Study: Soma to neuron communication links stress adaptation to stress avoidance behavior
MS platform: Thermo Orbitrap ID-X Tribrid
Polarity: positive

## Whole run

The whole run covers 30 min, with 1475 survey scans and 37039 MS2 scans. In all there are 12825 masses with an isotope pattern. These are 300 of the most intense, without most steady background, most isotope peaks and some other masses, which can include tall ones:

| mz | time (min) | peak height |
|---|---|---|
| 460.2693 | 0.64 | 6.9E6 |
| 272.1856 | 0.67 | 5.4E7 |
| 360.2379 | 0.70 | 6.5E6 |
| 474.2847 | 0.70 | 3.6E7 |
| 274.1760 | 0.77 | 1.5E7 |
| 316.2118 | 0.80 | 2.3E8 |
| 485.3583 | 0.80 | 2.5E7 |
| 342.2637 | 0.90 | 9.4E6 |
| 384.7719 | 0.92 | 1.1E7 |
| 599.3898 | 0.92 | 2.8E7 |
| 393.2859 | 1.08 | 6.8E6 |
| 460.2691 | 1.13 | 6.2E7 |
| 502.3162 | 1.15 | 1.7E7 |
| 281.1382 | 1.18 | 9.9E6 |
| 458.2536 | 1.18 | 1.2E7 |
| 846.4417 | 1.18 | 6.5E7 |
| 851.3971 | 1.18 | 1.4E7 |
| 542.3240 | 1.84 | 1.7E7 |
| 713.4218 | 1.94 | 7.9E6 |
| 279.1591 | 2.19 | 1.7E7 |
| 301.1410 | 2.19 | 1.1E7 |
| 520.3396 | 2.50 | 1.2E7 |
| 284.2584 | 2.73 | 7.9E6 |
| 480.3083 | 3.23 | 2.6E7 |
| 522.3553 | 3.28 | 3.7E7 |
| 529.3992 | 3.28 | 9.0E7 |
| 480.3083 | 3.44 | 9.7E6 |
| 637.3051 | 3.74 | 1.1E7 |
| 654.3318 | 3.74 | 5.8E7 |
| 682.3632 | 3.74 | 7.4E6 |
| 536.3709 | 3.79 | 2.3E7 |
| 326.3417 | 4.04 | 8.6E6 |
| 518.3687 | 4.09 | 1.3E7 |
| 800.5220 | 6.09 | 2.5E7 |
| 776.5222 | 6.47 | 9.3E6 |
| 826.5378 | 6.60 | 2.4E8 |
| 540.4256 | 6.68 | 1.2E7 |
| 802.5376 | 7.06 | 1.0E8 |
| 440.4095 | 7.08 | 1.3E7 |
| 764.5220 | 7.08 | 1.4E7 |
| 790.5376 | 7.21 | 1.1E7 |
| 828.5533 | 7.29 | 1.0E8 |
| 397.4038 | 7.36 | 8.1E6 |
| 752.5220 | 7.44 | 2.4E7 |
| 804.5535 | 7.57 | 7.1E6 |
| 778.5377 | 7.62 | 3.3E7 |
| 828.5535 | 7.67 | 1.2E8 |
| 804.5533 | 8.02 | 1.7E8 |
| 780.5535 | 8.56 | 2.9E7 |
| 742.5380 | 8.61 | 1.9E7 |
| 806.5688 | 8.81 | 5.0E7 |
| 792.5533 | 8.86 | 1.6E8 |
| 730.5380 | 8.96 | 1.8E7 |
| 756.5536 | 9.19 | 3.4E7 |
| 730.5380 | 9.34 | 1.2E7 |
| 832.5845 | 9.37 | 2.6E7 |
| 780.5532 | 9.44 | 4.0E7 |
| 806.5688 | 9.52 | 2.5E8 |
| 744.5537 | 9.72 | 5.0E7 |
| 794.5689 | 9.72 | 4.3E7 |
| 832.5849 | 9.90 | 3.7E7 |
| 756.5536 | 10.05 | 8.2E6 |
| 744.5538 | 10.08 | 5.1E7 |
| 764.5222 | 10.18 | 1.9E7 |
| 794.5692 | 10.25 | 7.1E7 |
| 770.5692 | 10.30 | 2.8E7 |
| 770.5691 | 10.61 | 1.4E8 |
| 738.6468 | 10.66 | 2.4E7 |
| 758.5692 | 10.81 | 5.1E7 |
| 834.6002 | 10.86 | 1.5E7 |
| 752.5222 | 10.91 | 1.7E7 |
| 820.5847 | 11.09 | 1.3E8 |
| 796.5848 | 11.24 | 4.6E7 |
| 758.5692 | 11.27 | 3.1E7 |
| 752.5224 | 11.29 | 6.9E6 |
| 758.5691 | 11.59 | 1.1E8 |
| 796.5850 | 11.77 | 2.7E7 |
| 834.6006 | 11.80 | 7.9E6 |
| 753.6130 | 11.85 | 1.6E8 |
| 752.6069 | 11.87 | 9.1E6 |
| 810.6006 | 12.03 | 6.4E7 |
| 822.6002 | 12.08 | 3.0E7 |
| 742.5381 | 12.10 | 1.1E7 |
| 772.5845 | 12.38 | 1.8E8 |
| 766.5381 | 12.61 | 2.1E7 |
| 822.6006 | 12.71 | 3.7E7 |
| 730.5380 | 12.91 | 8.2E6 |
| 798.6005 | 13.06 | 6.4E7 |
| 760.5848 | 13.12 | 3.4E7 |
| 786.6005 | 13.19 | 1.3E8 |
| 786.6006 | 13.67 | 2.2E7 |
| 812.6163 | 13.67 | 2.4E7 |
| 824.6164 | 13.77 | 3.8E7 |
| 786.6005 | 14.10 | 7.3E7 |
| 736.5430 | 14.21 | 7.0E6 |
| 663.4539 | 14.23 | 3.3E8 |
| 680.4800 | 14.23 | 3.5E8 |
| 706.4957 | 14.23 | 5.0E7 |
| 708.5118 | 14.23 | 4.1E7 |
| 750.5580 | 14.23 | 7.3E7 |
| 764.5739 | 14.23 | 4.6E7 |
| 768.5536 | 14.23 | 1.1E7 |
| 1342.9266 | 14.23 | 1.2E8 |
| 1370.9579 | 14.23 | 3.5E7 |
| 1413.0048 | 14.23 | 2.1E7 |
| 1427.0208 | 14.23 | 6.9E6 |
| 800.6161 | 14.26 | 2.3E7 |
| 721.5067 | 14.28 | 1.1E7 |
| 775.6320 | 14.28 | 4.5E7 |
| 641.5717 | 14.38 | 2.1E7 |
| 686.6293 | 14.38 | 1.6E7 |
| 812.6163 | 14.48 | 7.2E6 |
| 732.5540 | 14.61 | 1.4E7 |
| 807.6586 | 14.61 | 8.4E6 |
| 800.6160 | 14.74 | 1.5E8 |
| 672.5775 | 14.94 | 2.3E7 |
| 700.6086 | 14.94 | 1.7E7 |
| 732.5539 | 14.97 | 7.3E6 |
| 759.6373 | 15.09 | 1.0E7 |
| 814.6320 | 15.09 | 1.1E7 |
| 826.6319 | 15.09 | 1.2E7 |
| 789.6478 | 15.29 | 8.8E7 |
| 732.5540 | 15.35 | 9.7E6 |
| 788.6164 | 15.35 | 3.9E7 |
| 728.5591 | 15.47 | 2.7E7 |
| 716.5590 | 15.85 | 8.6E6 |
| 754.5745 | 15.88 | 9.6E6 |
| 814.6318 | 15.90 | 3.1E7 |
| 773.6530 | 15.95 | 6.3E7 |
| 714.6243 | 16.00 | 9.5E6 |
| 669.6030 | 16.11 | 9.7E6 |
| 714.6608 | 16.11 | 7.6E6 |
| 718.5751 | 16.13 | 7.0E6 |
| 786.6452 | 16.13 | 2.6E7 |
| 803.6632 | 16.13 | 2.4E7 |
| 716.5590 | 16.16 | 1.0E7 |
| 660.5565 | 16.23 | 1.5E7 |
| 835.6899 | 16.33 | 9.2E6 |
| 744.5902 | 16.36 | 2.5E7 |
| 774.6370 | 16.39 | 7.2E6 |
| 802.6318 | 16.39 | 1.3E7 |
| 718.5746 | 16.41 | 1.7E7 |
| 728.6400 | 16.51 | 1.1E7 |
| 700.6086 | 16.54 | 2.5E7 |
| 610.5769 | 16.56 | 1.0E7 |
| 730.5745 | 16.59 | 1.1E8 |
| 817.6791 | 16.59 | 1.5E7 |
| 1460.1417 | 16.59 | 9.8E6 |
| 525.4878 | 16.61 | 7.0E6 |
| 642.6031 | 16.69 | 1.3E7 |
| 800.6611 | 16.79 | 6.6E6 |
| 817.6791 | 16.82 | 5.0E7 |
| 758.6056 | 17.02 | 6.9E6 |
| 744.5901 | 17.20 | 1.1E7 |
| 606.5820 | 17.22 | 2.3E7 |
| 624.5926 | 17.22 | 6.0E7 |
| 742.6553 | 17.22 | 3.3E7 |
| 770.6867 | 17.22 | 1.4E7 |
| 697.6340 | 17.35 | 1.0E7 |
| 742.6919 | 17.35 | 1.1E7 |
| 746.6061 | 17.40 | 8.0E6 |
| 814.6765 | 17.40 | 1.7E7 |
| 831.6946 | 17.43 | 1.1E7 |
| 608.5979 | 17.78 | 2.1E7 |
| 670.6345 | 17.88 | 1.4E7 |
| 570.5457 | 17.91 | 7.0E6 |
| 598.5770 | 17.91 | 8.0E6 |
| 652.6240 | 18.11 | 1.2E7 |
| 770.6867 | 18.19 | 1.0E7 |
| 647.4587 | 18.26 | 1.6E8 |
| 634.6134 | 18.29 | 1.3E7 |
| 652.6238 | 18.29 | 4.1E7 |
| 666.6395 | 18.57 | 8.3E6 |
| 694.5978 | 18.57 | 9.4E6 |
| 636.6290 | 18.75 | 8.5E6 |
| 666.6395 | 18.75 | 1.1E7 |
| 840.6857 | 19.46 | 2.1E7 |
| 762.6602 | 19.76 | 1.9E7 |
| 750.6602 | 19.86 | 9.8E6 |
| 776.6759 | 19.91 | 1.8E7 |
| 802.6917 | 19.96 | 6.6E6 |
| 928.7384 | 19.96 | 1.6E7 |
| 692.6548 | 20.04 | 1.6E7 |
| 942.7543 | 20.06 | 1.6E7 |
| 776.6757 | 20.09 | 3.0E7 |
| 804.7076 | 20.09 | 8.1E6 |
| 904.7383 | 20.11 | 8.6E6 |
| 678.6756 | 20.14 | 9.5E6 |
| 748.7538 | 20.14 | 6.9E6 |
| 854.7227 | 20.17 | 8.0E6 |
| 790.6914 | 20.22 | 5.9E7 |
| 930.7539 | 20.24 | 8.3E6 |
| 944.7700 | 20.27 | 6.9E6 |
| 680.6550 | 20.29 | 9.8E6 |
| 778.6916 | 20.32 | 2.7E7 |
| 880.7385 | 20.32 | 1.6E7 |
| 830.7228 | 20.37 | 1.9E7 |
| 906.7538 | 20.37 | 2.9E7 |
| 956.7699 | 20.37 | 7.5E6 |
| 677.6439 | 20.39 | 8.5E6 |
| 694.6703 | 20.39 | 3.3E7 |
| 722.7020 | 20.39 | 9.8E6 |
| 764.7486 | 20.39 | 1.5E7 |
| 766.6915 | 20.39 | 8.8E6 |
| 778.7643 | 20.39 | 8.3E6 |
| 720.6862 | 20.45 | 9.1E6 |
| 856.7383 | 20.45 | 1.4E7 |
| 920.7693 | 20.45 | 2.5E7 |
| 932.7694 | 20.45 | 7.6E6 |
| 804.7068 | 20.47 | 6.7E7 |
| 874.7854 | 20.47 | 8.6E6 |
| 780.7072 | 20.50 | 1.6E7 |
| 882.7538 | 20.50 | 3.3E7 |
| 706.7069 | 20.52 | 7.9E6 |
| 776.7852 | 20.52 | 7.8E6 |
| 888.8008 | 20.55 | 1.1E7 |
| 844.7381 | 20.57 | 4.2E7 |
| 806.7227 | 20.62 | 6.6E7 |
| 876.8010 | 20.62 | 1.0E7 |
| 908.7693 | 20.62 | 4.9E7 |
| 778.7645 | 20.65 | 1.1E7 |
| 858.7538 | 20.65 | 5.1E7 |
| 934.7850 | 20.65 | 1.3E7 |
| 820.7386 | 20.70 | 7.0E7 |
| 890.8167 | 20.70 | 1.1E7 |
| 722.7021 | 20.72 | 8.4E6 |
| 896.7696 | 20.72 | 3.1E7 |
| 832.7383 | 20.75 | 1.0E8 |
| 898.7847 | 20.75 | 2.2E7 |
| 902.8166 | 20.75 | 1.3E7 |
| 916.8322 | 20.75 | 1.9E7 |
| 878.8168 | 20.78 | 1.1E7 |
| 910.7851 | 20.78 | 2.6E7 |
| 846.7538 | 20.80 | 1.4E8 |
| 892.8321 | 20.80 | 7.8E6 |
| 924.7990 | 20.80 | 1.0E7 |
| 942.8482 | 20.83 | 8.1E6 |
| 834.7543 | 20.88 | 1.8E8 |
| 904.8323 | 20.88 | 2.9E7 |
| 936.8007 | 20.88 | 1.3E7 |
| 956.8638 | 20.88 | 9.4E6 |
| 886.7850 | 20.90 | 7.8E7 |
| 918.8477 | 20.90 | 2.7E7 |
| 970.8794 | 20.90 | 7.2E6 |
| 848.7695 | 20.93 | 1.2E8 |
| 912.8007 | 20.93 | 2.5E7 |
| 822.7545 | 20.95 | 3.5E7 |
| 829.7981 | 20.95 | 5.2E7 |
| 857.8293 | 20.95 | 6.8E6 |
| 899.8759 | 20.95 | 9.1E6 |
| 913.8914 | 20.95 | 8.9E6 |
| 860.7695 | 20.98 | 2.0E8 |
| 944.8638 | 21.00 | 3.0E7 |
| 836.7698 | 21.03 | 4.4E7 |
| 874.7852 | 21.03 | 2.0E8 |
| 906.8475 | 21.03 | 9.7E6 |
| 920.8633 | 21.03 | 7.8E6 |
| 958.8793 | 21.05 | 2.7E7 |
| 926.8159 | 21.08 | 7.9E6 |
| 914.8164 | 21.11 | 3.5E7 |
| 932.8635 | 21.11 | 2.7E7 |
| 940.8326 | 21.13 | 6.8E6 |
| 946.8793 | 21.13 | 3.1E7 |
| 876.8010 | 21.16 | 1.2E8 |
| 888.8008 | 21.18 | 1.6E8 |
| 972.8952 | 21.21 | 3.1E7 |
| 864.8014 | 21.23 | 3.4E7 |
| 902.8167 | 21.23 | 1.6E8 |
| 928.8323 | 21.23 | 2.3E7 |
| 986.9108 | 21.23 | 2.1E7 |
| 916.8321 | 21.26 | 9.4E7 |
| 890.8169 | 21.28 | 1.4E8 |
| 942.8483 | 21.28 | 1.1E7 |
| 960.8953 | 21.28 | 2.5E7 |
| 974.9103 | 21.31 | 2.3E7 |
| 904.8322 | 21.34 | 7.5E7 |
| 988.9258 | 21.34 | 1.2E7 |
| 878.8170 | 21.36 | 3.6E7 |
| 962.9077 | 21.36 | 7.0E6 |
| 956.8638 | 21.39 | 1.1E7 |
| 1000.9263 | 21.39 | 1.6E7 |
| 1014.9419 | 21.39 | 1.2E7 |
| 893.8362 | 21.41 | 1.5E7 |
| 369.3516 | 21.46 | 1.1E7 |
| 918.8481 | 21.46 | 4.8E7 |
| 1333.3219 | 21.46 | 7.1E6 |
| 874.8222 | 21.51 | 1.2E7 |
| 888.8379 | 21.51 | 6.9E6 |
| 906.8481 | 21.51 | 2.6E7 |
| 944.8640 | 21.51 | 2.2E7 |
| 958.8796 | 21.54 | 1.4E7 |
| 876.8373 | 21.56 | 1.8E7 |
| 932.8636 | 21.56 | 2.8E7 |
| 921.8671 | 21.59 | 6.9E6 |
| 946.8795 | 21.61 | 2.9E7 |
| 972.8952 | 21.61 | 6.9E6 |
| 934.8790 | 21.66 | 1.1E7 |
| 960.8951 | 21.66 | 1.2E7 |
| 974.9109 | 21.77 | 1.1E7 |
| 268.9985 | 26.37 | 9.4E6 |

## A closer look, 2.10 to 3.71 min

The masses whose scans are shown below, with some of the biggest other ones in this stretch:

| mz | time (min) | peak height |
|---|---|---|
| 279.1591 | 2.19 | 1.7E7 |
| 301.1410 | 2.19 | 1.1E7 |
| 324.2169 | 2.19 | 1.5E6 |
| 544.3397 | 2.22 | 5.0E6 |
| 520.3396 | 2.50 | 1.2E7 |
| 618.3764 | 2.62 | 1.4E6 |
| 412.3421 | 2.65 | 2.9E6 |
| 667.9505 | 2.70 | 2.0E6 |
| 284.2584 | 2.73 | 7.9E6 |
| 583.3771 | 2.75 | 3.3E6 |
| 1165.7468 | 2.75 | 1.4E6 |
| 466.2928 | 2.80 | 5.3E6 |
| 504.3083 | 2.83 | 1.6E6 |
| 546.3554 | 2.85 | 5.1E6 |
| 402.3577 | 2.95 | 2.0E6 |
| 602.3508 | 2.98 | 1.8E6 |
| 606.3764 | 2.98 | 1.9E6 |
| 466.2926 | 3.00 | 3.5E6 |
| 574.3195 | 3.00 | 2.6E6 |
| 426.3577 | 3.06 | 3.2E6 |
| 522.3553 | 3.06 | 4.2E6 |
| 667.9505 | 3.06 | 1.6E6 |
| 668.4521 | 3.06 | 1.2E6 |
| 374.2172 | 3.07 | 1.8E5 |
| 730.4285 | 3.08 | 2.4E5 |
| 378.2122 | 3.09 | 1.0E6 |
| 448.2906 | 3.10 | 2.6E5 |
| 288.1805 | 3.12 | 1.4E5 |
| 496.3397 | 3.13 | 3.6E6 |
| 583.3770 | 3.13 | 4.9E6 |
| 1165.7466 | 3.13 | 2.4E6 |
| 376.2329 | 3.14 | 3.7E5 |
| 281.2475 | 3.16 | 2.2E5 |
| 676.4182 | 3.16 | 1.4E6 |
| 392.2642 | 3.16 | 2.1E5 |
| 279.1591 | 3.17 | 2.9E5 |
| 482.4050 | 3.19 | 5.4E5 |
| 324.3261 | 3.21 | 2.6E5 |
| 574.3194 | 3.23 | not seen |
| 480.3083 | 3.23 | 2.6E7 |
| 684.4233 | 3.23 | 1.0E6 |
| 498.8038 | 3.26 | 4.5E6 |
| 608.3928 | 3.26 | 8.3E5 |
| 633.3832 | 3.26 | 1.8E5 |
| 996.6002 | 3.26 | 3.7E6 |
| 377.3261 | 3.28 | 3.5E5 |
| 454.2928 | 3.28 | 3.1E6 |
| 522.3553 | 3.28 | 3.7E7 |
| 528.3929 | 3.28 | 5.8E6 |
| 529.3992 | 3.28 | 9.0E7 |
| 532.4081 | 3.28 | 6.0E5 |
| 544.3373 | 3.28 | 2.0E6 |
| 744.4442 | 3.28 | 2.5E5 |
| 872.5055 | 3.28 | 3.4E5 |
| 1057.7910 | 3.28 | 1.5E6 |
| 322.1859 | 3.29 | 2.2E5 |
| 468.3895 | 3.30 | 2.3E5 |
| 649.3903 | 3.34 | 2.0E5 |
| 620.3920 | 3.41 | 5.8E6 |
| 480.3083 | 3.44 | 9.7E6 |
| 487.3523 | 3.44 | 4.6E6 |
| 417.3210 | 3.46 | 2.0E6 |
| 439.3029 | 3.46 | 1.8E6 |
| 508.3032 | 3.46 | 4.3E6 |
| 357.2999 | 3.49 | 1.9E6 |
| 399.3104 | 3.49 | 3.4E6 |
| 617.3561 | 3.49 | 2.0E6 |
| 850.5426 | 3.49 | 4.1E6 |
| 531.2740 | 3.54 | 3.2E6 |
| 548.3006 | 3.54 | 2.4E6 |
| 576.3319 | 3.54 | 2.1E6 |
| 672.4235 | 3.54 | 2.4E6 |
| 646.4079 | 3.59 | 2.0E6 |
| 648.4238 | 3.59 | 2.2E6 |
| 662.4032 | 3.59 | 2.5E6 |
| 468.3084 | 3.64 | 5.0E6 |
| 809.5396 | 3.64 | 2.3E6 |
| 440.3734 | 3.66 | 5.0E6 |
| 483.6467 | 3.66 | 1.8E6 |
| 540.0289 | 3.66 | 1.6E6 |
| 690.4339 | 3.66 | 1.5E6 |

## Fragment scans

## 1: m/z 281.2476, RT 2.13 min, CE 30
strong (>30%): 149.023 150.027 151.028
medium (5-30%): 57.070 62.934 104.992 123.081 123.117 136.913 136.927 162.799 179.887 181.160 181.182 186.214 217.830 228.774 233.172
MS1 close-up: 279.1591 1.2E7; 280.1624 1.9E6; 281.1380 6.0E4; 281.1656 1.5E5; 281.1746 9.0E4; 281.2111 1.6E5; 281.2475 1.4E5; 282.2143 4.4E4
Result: Tentative composition C18H33O2+. A better scan would help confirm this. Some main peaks are unassigned, so the spectrum may be mixed. The spectrum may be mixed.

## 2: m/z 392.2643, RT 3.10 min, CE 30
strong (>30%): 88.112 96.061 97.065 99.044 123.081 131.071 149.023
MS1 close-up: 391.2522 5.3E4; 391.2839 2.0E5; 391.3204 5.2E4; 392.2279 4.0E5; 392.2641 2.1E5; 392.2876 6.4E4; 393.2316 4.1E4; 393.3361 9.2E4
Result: Tentative composition C19H38NO7+. The spectrum may be mixed.
Assigned peaks: 149.023 C8H5O3+; 123.081 C8H11O+; 99.044 C5H7O2+; 97.065 C6H9O+; 88.112 C5H14N+

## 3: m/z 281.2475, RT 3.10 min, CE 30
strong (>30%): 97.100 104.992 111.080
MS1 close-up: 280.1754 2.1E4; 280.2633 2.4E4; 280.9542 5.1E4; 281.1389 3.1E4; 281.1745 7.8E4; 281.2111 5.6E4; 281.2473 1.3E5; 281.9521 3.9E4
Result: Tentative composition C18H33O2+. A better scan would help confirm this. The spectrum may be mixed.

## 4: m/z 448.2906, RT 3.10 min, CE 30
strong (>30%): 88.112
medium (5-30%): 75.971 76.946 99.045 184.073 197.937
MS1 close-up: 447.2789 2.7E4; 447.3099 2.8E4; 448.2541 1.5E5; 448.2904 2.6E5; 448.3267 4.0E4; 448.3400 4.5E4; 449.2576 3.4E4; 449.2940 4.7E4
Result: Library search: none. Ranked ion formulas (unconfirmed): C22H42NO8+ 0.32. Fragments with one fitting formula: 88.112 C5H14N+. The spectrum may be mixed.

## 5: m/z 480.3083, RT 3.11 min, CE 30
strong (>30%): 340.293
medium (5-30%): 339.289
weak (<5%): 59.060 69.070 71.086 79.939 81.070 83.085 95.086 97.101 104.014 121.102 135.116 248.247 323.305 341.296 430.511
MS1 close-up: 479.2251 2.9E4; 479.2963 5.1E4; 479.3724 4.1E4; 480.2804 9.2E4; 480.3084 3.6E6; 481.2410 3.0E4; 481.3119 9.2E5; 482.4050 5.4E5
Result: The ion is C23H47NO7P+.

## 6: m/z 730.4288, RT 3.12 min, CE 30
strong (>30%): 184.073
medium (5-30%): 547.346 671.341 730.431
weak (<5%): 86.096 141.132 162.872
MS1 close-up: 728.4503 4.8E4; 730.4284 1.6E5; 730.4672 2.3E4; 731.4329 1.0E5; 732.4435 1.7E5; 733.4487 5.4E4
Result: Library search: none. Ranked ion formulas (unconfirmed): C37H65NO11P+ 0.35.

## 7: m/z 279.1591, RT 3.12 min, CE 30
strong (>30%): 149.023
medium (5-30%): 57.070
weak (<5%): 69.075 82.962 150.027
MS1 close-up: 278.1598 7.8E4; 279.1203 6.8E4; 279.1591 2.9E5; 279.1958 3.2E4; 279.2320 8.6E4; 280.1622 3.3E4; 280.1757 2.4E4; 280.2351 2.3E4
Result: Likely formula C16H22O4 ([M+H]+, ion C16H23O4+).
Chance of each structure for C16H22O4 [M+H]+: Dibutyl phthalate, CCCCOC(=O)c1ccccc1C(=O)OCCCC: 32%; Diisobutyl phthalate, CC(C)COC(=O)c1ccccc1C(=O)OCC(C)C: 7%; other: 61%
Assigned peaks: 149.023 C8H5O3+; 57.070 C4H9+

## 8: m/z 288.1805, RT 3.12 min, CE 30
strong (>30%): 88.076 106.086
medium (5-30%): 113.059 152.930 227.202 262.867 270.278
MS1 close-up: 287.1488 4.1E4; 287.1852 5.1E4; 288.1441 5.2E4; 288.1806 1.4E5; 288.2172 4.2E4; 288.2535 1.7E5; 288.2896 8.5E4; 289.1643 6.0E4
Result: The ion is C14H26NO5+. A better scan would help confirm this. The spectrum may be mixed.
Assigned peaks: 113.059 C6H9O2+; 106.086 C4H12NO2+; 88.076 C4H10NO+

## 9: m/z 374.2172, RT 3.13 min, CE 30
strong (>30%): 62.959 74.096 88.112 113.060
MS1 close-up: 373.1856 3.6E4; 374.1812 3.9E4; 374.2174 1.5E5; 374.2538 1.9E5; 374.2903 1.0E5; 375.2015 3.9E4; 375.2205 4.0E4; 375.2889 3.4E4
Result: Tentative composition C18H32NO7+. A better scan would help confirm this. The spectrum may be mixed.
Assigned peaks: 113.060 C6H9O2+; 88.112 C5H14N+; 74.096 C4H12N+

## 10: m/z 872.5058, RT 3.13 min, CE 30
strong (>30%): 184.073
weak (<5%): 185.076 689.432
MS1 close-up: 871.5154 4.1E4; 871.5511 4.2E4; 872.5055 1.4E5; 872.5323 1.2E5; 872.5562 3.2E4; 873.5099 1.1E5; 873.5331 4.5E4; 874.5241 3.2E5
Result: Tentative composition C46H76NNaO11P+. Another ion of the same compound would help confirm this. The spectrum may be mixed.

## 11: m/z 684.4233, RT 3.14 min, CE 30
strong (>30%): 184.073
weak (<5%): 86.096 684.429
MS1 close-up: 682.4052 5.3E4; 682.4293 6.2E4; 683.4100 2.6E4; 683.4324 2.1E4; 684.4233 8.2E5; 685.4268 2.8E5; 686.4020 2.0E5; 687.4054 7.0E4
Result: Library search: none. Ranked ion formulas (unconfirmed): C36H63NO9P+ 0.87. The first would be C36H62NO9P as [M+H]+.

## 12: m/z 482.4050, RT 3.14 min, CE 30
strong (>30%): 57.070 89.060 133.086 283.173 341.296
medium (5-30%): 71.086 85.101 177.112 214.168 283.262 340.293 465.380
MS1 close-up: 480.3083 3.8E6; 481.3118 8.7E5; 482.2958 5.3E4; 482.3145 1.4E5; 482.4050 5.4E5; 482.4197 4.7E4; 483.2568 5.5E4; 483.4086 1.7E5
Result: Tentatively CCCCCCCCCCCCCOCCOCCOCCOCCOCCOCCO or a related isomer (C25H52O7, [M+NH4]+).
Chance of each structure for C25H52O7 [M+NH4]+: CCCCCCCCCCCCCOCCOCCOCCOCCOCCOCCO: 30%; CCCCCCCCCCCC(C)OCCOCCOCCOCCOCCOCCO (in silico): 7%; other: 63%
Assigned peaks: 85.101 C6H13+; 71.086 C5H11+; 57.070 C4H9+

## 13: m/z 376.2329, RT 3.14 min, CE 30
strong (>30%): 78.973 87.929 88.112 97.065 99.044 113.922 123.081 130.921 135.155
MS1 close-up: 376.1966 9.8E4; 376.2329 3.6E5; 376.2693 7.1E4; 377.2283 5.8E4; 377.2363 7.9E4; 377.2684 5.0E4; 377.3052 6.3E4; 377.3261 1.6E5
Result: Tentative composition C18H34NO7+. A better scan would help confirm this.
Assigned peaks: 123.081 C8H11O+; 99.044 C5H7O2+; 97.065 C6H9O+; 88.112 C5H14N+

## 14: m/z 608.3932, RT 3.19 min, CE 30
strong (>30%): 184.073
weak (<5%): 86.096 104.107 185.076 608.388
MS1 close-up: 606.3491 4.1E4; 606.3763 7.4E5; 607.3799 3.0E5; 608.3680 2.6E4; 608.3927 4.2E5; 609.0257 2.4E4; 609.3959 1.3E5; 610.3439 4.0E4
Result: The ion is C30H59NO9P+. Class: Glycerophospholipids.
Assigned peaks: 608.388 C30H59NO9P+ (precursor); 184.073 C5H15NO4P+

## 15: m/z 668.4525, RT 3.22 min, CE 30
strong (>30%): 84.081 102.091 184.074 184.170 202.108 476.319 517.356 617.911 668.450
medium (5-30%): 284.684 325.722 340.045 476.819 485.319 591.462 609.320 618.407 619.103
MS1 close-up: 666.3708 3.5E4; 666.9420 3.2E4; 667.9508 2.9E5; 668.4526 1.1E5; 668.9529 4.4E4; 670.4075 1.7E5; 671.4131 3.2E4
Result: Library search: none. Formula: undetermined. Fragments with one fitting formula: 102.091 C5H12NO+, 84.081 C5H10N+. Possible markers: 84.081 (lysine or pipecolate immonium). The spectrum may be mixed.

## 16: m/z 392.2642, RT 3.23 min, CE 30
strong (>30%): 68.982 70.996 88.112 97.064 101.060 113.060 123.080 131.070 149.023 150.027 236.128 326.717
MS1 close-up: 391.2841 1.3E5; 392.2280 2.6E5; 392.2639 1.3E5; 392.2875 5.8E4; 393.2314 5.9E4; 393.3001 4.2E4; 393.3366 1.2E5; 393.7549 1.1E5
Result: Tentative composition C19H38NO7+. Another ion of the same compound would help confirm this. The spectrum may be mixed.
Assigned peaks: 149.023 C8H5O3+; 131.070 C6H11O3+; 123.080 C8H11O+; 113.060 C6H9O2+; 101.060 C5H9O2+; 97.064 C6H9O+; 88.112 C5H14N+

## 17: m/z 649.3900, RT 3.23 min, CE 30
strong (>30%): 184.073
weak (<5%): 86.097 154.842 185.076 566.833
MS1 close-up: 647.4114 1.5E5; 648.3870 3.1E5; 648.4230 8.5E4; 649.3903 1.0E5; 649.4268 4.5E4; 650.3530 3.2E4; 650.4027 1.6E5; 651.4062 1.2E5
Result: A weak lead: PC 24:3;O2, C32H58NO10P, [M+H]+. The selected precursor is its M+1 isotope peak.

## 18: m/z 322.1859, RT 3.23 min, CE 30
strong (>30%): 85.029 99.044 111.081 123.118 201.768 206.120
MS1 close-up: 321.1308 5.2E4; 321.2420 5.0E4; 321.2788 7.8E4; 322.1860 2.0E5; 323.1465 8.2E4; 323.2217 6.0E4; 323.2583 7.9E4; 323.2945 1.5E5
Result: Tentative composition C14H28NO7+. A better scan would help confirm this.

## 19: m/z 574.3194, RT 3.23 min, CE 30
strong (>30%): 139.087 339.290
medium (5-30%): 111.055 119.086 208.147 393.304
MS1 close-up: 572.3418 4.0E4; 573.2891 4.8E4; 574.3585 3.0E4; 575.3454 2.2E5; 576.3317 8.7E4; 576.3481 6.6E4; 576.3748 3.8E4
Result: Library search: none. Formula: undetermined. Fragments with one fitting formula: 139.087 C7H11N2O+, 111.055 C5H7N2O+.

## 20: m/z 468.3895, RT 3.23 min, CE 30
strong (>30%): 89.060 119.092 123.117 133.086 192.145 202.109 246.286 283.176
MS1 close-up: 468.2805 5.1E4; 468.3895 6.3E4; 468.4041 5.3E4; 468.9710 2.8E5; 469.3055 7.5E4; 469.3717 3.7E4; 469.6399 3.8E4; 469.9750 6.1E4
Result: Tentative composition C24H54NO7+. The spectrum may be mixed.
Chance of each structure for C24H50O7 [M+NH4]+: Hexaethylene glycol monododecyl ether, CCCCCCCCCCCCOCCOCCOCCOCCOCCOCCO: 35%; other: 65%
Assigned peaks: 123.117 C9H15+

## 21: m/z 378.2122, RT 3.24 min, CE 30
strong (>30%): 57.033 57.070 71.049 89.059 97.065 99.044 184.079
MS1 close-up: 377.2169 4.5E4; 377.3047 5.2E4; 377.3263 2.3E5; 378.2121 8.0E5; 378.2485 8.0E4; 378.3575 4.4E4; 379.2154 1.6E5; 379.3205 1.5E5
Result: Likely formula C17H28O8 ([M+NH4]+, ion C17H32NO8+). A better scan would help confirm this.
Chance of each structure for C17H28O8 [M+NH4]+: C(OCC(COCC1CO1)(COCC1CO1)COCC1CO1)C1CO1: 34%; CCC(=O)OCC(COC(=O)CC)(COC(=O)CC)COC(=O)CC: 5%; other: 61%
Assigned peaks: 99.044 C5H7O2+; 97.065 C6H9O+; 89.059 C4H9O2+; 71.049 C4H7O+; 57.070 C4H9+; 57.033 C3H5O+

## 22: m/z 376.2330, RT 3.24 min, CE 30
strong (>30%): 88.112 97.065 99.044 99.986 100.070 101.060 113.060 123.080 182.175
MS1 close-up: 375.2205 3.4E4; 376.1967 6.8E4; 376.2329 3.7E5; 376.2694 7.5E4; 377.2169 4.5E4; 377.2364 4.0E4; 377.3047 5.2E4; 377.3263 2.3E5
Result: The ion is C18H34NO7+. A better scan would help confirm this.
Assigned peaks: 123.080 C8H11O+; 113.060 C6H9O2+; 101.060 C5H9O2+; 99.044 C5H7O2+; 97.065 C6H9O+; 88.112 C5H14N+

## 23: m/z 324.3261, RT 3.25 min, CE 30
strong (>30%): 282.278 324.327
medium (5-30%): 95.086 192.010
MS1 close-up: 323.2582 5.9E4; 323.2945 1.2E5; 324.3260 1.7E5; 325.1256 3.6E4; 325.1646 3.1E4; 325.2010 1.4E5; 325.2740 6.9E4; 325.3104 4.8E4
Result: The ion is C21H42NO+.
Chance of each structure for C21H41NO [M+H]+: CCC(C)C1CCN(CCCC2CCC(OC(C)C)CC2)CC1: 7%; CC(C)OC1CCC(CCCCN2CCCC(C(C)C)C2)CC1: 5%; other: 88%
Assigned peaks: 324.327 C21H42NO+ (precursor); 282.278 C18H36NO+ loss of C3H6; 95.086 C7H11+

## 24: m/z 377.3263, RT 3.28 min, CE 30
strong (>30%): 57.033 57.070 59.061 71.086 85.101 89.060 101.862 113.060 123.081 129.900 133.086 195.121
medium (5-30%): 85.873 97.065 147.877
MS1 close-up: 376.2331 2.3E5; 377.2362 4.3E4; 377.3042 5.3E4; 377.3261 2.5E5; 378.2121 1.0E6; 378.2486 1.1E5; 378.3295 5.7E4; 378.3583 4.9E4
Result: Likely formula C21H44O5 ([M+H]+, ion C21H45O5+).
Chance of each structure for C21H44O5 [M+H]+: 2-[2-[2-(2-tridecoxyethoxy)ethoxy]ethoxy]ethanol, CCCCCCCCCCCCCOCCOCCOCCOCCO: 46%; other: 54%
Assigned peaks: 123.081 C8H11O+; 113.060 C6H9O2+; 97.065 C6H9O+; 85.101 C6H13+; 71.086 C5H11+; 57.070 C4H9+; 57.033 C3H5O+

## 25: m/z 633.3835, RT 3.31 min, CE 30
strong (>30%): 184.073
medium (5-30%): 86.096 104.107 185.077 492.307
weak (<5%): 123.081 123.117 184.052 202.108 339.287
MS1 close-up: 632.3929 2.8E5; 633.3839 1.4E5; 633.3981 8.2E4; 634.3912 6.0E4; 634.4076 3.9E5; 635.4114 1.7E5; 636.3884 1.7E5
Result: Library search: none. Formula: undetermined. Fragments with one fitting formula: 104.107 C5H14NO+, 86.096 C5H12N+.

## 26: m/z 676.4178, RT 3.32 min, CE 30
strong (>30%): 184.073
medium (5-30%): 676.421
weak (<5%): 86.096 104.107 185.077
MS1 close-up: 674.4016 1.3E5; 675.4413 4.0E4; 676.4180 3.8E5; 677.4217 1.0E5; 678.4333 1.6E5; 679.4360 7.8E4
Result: Likely the lipid PC 26:3;O2 (C34H62NO10P, [M+H]+).
Assigned peaks: 676.421 C34H63NO10P+ (precursor); 184.073 C5H15NO4P+

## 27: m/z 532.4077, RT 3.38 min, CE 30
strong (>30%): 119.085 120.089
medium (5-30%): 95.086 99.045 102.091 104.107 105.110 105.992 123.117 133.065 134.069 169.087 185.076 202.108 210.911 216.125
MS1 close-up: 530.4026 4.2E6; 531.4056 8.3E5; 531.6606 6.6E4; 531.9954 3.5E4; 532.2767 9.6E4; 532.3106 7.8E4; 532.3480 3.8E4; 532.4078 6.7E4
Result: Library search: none. Formula: undetermined. Fragments with one fitting formula: 123.117 C9H15+, 119.085 C9H11+, 104.107 C5H14NO+, 102.091 C5H12NO+, 95.086 C7H11+. The spectrum may be mixed.

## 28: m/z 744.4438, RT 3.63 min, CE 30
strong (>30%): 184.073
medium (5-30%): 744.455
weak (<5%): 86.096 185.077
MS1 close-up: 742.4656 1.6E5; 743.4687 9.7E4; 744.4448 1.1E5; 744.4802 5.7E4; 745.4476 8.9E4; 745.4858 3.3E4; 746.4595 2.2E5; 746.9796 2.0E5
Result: Tentative composition C36H68NNaO11P+. Class: Glycerophospholipids. Another ion of the same compound would help confirm this.

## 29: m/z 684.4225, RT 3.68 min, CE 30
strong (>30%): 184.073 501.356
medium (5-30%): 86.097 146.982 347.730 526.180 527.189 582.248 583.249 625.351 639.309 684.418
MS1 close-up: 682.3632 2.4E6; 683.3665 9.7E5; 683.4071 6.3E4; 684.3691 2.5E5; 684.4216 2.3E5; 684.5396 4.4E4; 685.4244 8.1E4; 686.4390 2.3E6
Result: Tentative composition C34H64NNaO9P+. Another ion of the same compound would help confirm this. The spectrum may be mixed.
Assigned peaks: 684.418 C34H64NNaO9P+ (precursor); 501.356 C31H49O5+; 146.982 C2H5NaO4P+; 86.097 C5H12N+

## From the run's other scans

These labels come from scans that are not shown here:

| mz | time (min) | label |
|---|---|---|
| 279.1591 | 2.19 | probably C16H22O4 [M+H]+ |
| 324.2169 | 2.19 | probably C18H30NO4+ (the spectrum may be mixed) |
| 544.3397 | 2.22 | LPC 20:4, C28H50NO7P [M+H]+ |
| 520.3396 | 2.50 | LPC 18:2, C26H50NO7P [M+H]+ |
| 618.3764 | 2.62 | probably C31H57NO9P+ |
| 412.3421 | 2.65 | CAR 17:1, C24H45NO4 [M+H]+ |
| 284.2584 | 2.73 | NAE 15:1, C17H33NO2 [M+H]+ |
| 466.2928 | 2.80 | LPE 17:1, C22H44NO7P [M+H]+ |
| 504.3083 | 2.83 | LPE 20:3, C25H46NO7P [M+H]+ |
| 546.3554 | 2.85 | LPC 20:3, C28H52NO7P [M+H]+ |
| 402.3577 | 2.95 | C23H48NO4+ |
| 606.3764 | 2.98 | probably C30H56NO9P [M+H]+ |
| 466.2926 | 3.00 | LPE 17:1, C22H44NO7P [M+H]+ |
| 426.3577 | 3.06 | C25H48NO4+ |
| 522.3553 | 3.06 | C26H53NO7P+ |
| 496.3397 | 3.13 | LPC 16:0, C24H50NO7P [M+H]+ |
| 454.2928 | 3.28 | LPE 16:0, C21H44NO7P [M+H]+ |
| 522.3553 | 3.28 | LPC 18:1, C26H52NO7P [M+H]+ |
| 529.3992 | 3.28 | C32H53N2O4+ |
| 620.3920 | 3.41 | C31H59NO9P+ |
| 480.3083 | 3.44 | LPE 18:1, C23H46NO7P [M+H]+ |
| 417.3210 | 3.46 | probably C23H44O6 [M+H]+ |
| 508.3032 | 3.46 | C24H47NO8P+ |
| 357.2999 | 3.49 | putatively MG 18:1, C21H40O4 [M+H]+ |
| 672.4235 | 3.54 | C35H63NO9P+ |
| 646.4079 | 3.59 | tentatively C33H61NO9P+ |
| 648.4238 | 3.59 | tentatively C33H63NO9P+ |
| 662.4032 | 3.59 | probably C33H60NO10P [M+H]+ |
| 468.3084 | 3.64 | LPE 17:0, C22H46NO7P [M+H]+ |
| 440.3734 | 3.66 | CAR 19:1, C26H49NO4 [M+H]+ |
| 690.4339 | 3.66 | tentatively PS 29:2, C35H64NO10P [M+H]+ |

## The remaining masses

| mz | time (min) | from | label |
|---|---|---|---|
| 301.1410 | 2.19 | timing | probably [M+Na]+ of the molecule that gives 279.1591 (C16H22O4) |
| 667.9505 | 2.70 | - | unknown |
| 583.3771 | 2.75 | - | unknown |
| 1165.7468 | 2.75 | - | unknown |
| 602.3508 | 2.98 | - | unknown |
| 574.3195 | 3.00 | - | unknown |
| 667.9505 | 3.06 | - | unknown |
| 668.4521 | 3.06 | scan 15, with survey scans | probably an isotope peak of 667.9505 |
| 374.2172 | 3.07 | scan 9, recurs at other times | tentatively C18H32NO7+ (the spectrum may be mixed) (perhaps background, or a peak's tail) |
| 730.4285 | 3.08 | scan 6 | unknown |
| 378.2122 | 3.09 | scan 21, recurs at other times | probably C17H28O8 [M+NH4]+ (perhaps background, or a peak's tail) |
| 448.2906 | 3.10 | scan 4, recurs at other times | unknown (perhaps background, or a peak's tail) |
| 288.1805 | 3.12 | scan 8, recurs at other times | probably C14H26NO5+ (the spectrum may be mixed) (perhaps background, or a peak's tail) |
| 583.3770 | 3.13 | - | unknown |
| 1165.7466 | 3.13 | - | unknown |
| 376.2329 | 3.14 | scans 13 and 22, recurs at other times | tentatively C18H34NO7+ (perhaps background, or a peak's tail) |
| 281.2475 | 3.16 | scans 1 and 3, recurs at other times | tentatively C18H33O2+ (the spectrum may be mixed) (perhaps background, or a peak's tail) |
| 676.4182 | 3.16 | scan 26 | likely PC 26:3;O2, C34H62NO10P [M+H]+ |
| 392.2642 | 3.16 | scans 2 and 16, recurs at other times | tentatively C19H38NO7+ (the spectrum may be mixed) (perhaps background, or a peak's tail) |
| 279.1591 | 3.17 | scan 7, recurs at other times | probably C16H22O4 [M+H]+ (perhaps background, or a peak's tail) |
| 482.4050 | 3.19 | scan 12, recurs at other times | tentatively CCCCCCCCCCCCCOCCOCCOCCOCCOCCOCCO or an isomer, C25H52O7 [M+NH4]+, usually a lab contaminant (perhaps background, or a peak's tail) |
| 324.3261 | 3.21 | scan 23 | C21H42NO+ |
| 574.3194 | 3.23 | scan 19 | unknown |
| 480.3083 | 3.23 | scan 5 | probably C23H47NO7P+ |
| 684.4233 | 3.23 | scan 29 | tentatively C34H64NNaO9P+ (the spectrum may be mixed) |
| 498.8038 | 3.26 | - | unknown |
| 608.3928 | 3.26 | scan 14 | C30H59NO9P+ |
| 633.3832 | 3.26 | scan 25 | unknown |
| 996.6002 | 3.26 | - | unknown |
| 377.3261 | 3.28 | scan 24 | probably C21H44O5 [M+H]+ |
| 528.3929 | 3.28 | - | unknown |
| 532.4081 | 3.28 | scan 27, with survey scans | probably an isotope peak of 529.3992 |
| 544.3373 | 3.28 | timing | probably [M+Na]+ of the molecule that gives 522.3553 (LPC 18:1) |
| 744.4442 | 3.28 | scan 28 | tentatively C36H68NNaO11P+ |
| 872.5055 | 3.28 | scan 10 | tentatively C46H76NNaO11P+ (the spectrum may be mixed) |
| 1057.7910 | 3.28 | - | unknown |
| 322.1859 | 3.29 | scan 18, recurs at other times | tentatively C14H28NO7+ (perhaps background, or a peak's tail) |
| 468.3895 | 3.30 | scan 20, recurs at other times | tentatively C24H54NO7+ (the spectrum may be mixed) (perhaps background, or a peak's tail) |
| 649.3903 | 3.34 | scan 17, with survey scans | probably an isotope peak of 648.3868 |
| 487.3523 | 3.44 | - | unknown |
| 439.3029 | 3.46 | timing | probably [M+Na]+ of the molecule that gives 417.3210 (C23H44O6) |
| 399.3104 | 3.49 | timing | probably [M+H-H2O]+ of the molecule that gives 417.3210 (C23H44O6) |
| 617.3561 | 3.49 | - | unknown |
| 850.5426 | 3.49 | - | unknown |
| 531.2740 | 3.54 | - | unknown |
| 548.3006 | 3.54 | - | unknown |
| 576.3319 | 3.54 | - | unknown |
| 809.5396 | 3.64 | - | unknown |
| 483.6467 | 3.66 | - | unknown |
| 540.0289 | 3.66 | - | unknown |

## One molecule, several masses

- At 2.19 min, 2 masses probably come from one molecule, C16H22O4: 279.1591 [M+H]+ and 301.1410 [M+Na]+.
- At 3.28 min, 2 masses probably come from one molecule, LPC 18:1 (C26H52NO7P): 522.3553 [M+H]+ and 544.3373 [M+Na]+.
- At 3.46 min, 3 masses probably come from one molecule, C23H44O6: 417.3210 [M+H]+, 439.3029 [M+Na]+ and 399.3104 [M+H-H2O]+.